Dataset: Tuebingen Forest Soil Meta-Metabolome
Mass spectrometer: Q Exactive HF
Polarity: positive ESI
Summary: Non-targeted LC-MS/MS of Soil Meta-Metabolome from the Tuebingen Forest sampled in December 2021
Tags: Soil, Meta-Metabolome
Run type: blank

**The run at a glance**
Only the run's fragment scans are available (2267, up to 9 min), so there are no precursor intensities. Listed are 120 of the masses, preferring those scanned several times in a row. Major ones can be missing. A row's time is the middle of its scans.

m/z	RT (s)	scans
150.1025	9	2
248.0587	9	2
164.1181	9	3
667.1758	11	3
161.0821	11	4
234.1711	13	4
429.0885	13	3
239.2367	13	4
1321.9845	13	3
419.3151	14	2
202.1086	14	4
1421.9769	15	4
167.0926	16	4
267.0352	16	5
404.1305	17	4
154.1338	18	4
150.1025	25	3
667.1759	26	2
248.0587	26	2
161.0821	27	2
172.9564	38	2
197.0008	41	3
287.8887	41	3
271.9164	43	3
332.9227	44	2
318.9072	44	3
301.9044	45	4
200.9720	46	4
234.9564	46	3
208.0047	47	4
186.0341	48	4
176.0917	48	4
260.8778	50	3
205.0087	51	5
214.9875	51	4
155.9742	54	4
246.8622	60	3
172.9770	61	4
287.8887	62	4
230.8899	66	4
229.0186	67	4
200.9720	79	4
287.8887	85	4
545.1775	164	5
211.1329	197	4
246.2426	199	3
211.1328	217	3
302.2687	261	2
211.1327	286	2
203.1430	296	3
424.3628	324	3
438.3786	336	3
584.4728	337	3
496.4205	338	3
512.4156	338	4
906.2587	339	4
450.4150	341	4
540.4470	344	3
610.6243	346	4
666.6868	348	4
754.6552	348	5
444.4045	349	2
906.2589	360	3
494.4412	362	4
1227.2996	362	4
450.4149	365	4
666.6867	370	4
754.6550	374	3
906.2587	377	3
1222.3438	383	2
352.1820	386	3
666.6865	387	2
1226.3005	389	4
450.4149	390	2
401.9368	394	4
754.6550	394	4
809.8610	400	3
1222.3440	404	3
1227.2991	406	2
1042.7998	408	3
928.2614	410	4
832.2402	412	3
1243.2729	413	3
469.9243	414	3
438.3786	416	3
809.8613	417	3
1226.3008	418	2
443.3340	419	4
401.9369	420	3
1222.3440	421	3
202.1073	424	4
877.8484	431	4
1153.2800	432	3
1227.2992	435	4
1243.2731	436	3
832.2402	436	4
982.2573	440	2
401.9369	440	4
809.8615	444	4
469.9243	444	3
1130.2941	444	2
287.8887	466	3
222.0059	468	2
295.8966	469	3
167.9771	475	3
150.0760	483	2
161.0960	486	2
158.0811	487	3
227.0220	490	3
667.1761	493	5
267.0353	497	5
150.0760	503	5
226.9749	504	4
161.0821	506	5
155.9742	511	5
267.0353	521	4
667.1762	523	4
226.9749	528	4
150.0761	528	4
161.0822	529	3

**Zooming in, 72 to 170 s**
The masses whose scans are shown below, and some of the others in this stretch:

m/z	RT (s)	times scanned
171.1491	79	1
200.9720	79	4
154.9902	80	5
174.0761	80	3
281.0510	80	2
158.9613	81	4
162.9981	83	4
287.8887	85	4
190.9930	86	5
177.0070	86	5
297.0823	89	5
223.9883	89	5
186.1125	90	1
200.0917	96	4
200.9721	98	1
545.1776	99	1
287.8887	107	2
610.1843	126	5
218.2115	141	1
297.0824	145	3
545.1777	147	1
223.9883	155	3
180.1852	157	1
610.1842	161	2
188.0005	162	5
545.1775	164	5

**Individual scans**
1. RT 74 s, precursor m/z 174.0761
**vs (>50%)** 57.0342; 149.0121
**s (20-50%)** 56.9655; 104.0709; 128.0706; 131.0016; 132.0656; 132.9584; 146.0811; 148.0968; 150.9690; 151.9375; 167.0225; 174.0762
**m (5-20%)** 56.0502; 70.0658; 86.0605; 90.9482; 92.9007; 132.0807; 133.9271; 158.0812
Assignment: Best ion formula, uncertain: C7H12NO4+. Much of the strong signal is not assigned to this ion.

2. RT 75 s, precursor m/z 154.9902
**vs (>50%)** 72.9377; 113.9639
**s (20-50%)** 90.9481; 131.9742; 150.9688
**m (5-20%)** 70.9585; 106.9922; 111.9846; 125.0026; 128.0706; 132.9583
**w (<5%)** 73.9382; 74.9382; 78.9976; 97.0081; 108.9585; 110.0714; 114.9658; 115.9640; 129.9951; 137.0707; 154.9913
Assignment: Reads as inorganic or metal-containing ion.

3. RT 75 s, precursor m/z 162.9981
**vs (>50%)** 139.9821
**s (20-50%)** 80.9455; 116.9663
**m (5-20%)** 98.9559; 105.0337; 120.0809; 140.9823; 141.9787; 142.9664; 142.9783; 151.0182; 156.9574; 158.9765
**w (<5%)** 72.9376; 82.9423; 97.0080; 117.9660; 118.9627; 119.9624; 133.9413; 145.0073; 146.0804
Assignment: Reads as inorganic or metal-containing ion.

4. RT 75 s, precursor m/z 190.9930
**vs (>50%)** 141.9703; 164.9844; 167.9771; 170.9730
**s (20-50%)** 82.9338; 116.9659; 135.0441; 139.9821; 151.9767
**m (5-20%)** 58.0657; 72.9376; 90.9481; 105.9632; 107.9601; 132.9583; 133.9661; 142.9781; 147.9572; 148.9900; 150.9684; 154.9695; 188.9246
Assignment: Reads as inorganic or metal-containing ion.

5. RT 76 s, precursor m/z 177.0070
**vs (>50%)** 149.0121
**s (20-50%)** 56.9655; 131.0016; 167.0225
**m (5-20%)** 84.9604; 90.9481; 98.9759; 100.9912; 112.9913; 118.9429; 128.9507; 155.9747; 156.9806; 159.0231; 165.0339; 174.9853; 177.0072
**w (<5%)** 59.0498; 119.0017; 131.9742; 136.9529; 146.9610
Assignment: Reads as calcium adduct ion (CaC4H9O5+).

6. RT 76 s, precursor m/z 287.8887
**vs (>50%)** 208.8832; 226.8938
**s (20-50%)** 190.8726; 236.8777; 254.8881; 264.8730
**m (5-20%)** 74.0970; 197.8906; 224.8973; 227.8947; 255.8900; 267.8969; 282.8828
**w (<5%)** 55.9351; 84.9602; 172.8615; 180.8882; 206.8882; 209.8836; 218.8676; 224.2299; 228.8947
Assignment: Reads as inorganic or metal-containing ion.

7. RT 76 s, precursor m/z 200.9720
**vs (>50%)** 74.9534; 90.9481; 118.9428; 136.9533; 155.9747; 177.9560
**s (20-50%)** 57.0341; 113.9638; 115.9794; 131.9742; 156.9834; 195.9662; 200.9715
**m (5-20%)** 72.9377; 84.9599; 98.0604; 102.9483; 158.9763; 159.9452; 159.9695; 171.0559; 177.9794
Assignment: Reads as inorganic or metal-containing ion.

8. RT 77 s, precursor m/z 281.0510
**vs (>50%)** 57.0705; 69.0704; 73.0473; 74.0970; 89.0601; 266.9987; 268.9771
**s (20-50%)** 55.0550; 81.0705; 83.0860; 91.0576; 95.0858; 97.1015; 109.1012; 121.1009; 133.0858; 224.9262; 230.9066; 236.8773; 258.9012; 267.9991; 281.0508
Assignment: Reads as magnesium adduct ion (MgC8H16NO6Cl+).

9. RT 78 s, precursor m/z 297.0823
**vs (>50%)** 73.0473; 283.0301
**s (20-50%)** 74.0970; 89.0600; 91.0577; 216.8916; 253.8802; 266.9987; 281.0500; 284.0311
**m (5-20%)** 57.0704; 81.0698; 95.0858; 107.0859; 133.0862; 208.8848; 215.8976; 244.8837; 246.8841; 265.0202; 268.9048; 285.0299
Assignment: Fragments with one fitting formula: 133.0862 C6H13O3+, 95.0858 C7H11+, 89.0600 C4H9O2+, 81.0698 C6H9+, 74.0970 C4H12N+, 57.0704 C4H9+.

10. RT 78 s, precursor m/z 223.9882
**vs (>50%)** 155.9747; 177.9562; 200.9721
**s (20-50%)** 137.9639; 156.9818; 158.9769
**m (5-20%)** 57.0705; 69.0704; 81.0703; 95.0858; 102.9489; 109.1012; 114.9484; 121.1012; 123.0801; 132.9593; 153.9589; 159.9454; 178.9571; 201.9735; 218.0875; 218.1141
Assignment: Reads as inorganic or metal-containing ion.

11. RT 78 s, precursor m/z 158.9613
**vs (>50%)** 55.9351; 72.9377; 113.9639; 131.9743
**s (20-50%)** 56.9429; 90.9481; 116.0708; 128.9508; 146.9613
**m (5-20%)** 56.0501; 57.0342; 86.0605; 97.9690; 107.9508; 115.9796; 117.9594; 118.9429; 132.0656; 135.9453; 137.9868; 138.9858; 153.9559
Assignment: Reads as salt cluster ion.

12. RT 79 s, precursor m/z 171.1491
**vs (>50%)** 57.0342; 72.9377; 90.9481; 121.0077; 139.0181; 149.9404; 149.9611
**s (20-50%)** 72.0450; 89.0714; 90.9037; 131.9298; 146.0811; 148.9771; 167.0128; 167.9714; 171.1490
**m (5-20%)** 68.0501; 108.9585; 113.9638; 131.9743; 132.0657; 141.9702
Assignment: Best ion formula, uncertain: C9H19N2O+. Much of the strong signal is not assigned to this ion.

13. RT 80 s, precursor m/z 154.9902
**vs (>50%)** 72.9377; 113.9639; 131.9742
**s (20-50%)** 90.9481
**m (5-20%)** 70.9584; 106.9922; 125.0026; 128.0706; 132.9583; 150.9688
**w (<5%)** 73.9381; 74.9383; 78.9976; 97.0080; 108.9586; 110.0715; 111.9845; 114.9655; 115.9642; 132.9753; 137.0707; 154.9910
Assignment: Reads as inorganic or metal-containing ion.

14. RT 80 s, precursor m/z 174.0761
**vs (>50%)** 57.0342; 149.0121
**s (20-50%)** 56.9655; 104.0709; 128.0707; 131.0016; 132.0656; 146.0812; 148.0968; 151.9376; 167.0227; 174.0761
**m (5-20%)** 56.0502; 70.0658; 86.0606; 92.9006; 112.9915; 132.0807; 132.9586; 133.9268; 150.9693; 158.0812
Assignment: Best ion formula, uncertain: C7H12NO4+.

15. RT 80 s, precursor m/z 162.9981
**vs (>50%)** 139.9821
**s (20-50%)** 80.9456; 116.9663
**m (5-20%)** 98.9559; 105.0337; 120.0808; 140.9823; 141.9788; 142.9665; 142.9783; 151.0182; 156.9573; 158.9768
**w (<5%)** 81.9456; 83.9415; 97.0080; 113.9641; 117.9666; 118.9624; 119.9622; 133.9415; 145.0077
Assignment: Reads as inorganic or metal-containing ion.

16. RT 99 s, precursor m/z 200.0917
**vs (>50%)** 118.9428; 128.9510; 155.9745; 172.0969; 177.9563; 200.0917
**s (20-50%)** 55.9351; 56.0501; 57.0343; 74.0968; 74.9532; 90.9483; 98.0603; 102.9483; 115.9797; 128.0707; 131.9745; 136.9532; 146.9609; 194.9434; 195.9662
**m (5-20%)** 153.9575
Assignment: Best ion formula, uncertain: C9H14NO4+. The call may need more than this one scan. Much of the strong signal is not assigned to this ion.

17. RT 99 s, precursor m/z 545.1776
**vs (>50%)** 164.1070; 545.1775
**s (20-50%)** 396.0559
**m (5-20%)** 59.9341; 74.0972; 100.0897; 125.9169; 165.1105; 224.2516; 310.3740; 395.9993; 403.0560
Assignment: Best ion formula, uncertain: C27H33N2O6S2+.
Assigned peaks:
- 74.0972 C4H12N+
- 164.1070 C10H14NO+
- 545.1775 precursor

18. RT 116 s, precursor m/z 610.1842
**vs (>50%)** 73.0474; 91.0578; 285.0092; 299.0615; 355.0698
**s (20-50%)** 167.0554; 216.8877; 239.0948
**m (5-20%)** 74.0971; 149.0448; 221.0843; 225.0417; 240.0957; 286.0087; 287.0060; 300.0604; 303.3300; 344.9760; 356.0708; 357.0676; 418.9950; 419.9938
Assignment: Reads as siloxane background ion.

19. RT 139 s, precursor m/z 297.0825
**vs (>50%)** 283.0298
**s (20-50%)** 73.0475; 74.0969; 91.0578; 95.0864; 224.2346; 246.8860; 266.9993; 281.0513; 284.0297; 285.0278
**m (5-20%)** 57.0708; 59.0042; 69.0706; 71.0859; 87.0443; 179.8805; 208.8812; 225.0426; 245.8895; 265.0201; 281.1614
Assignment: Fragments with one fitting formula: 87.0443 C4H7O2+, 74.0969 C4H12N+, 71.0859 C5H11+.

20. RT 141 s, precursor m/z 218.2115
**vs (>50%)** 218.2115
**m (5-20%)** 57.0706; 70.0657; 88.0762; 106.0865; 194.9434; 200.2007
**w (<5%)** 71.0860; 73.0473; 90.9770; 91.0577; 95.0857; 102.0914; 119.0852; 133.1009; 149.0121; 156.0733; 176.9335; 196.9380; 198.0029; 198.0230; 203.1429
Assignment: The ion is C12H28NO2+.
Assigned peaks:
- 57.0706 C4H9+
- 70.0657 C4H8N+
- 71.0860 C5H11+
- 88.0762 C4H10NO+
- 95.0857 C7H11+
- 102.0914 C5H12NO+
- 106.0865 C4H12NO2+
- 200.2007 C12H26NO+ (H2O lost)
- 218.2115 precursor

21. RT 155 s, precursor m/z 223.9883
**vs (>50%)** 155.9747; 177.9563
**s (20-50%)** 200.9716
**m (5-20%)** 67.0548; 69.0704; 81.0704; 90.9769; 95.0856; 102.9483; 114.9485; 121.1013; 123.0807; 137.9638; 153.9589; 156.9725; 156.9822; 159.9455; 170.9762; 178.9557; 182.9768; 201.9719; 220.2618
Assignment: Reads as inorganic or metal-containing ion.

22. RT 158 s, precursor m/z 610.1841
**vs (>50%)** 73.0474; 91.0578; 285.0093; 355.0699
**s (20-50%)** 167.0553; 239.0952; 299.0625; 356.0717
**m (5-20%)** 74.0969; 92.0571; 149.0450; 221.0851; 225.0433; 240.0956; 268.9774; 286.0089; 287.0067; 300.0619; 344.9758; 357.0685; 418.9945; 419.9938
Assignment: Reads as siloxane background ion.

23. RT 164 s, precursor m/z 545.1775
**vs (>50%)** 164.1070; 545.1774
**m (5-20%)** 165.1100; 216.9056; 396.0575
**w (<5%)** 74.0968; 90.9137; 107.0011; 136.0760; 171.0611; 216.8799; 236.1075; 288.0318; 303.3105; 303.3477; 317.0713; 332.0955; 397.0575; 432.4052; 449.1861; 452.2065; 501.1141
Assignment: The ion is C27H33N2O6S2+.
Assigned peaks:
- 164.1070 C10H14NO+
- 396.0575 C17H18NO6S2+
- 397.0575 C21H17O4S2+
- 545.1774 precursor

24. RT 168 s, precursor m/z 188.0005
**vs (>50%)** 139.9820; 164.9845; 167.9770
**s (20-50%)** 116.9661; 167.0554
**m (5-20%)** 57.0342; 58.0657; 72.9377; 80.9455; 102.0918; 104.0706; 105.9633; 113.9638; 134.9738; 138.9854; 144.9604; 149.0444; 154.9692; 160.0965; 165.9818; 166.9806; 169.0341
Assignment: Reads as inorganic or metal-containing ion.

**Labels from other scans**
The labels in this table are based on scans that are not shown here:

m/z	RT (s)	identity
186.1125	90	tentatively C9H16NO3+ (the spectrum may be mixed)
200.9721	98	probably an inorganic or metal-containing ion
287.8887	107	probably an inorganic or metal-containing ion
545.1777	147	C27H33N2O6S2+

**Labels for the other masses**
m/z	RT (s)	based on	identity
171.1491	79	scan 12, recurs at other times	tentatively C9H19N2O+ (the spectrum may be mixed) (perhaps background, or a peak's tail)
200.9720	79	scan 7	probably an inorganic or metal-containing ion
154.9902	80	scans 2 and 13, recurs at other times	probably an inorganic or metal-containing ion (perhaps background, or a peak's tail)
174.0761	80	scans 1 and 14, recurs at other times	tentatively C7H12NO4+ (the spectrum may be mixed) (perhaps background, or a peak's tail)
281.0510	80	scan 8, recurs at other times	probably a magnesium adduct ion (perhaps background, or a peak's tail)
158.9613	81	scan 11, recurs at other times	probably a salt cluster ion (perhaps background, or a peak's tail)
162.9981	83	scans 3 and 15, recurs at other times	probably an inorganic or metal-containing ion (perhaps background, or a peak's tail)
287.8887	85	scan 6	probably an inorganic or metal-containing ion
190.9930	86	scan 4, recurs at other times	probably an inorganic or metal-containing ion (perhaps background, or a peak's tail)
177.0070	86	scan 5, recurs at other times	probably a calcium adduct ion (perhaps background, or a peak's tail)
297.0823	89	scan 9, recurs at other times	unknown (perhaps background, or a peak's tail)
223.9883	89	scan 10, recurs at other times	probably an inorganic or metal-containing ion (perhaps background, or a peak's tail)
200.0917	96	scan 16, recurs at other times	tentatively C9H14NO4+ (the spectrum may be mixed) (perhaps background, or a peak's tail)
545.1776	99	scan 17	tentatively C27H33N2O6S2+
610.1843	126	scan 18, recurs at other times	probably a siloxane background ion (perhaps background, or a peak's tail)
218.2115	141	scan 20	C12H28NO2+
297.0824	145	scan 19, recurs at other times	unknown (perhaps background, or a peak's tail)
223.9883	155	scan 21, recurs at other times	probably an inorganic or metal-containing ion (perhaps background, or a peak's tail)
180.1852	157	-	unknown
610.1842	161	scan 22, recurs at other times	probably a siloxane background ion (perhaps background, or a peak's tail)
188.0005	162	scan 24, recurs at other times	probably an inorganic or metal-containing ion (perhaps background, or a peak's tail)
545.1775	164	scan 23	C27H33N2O6S2+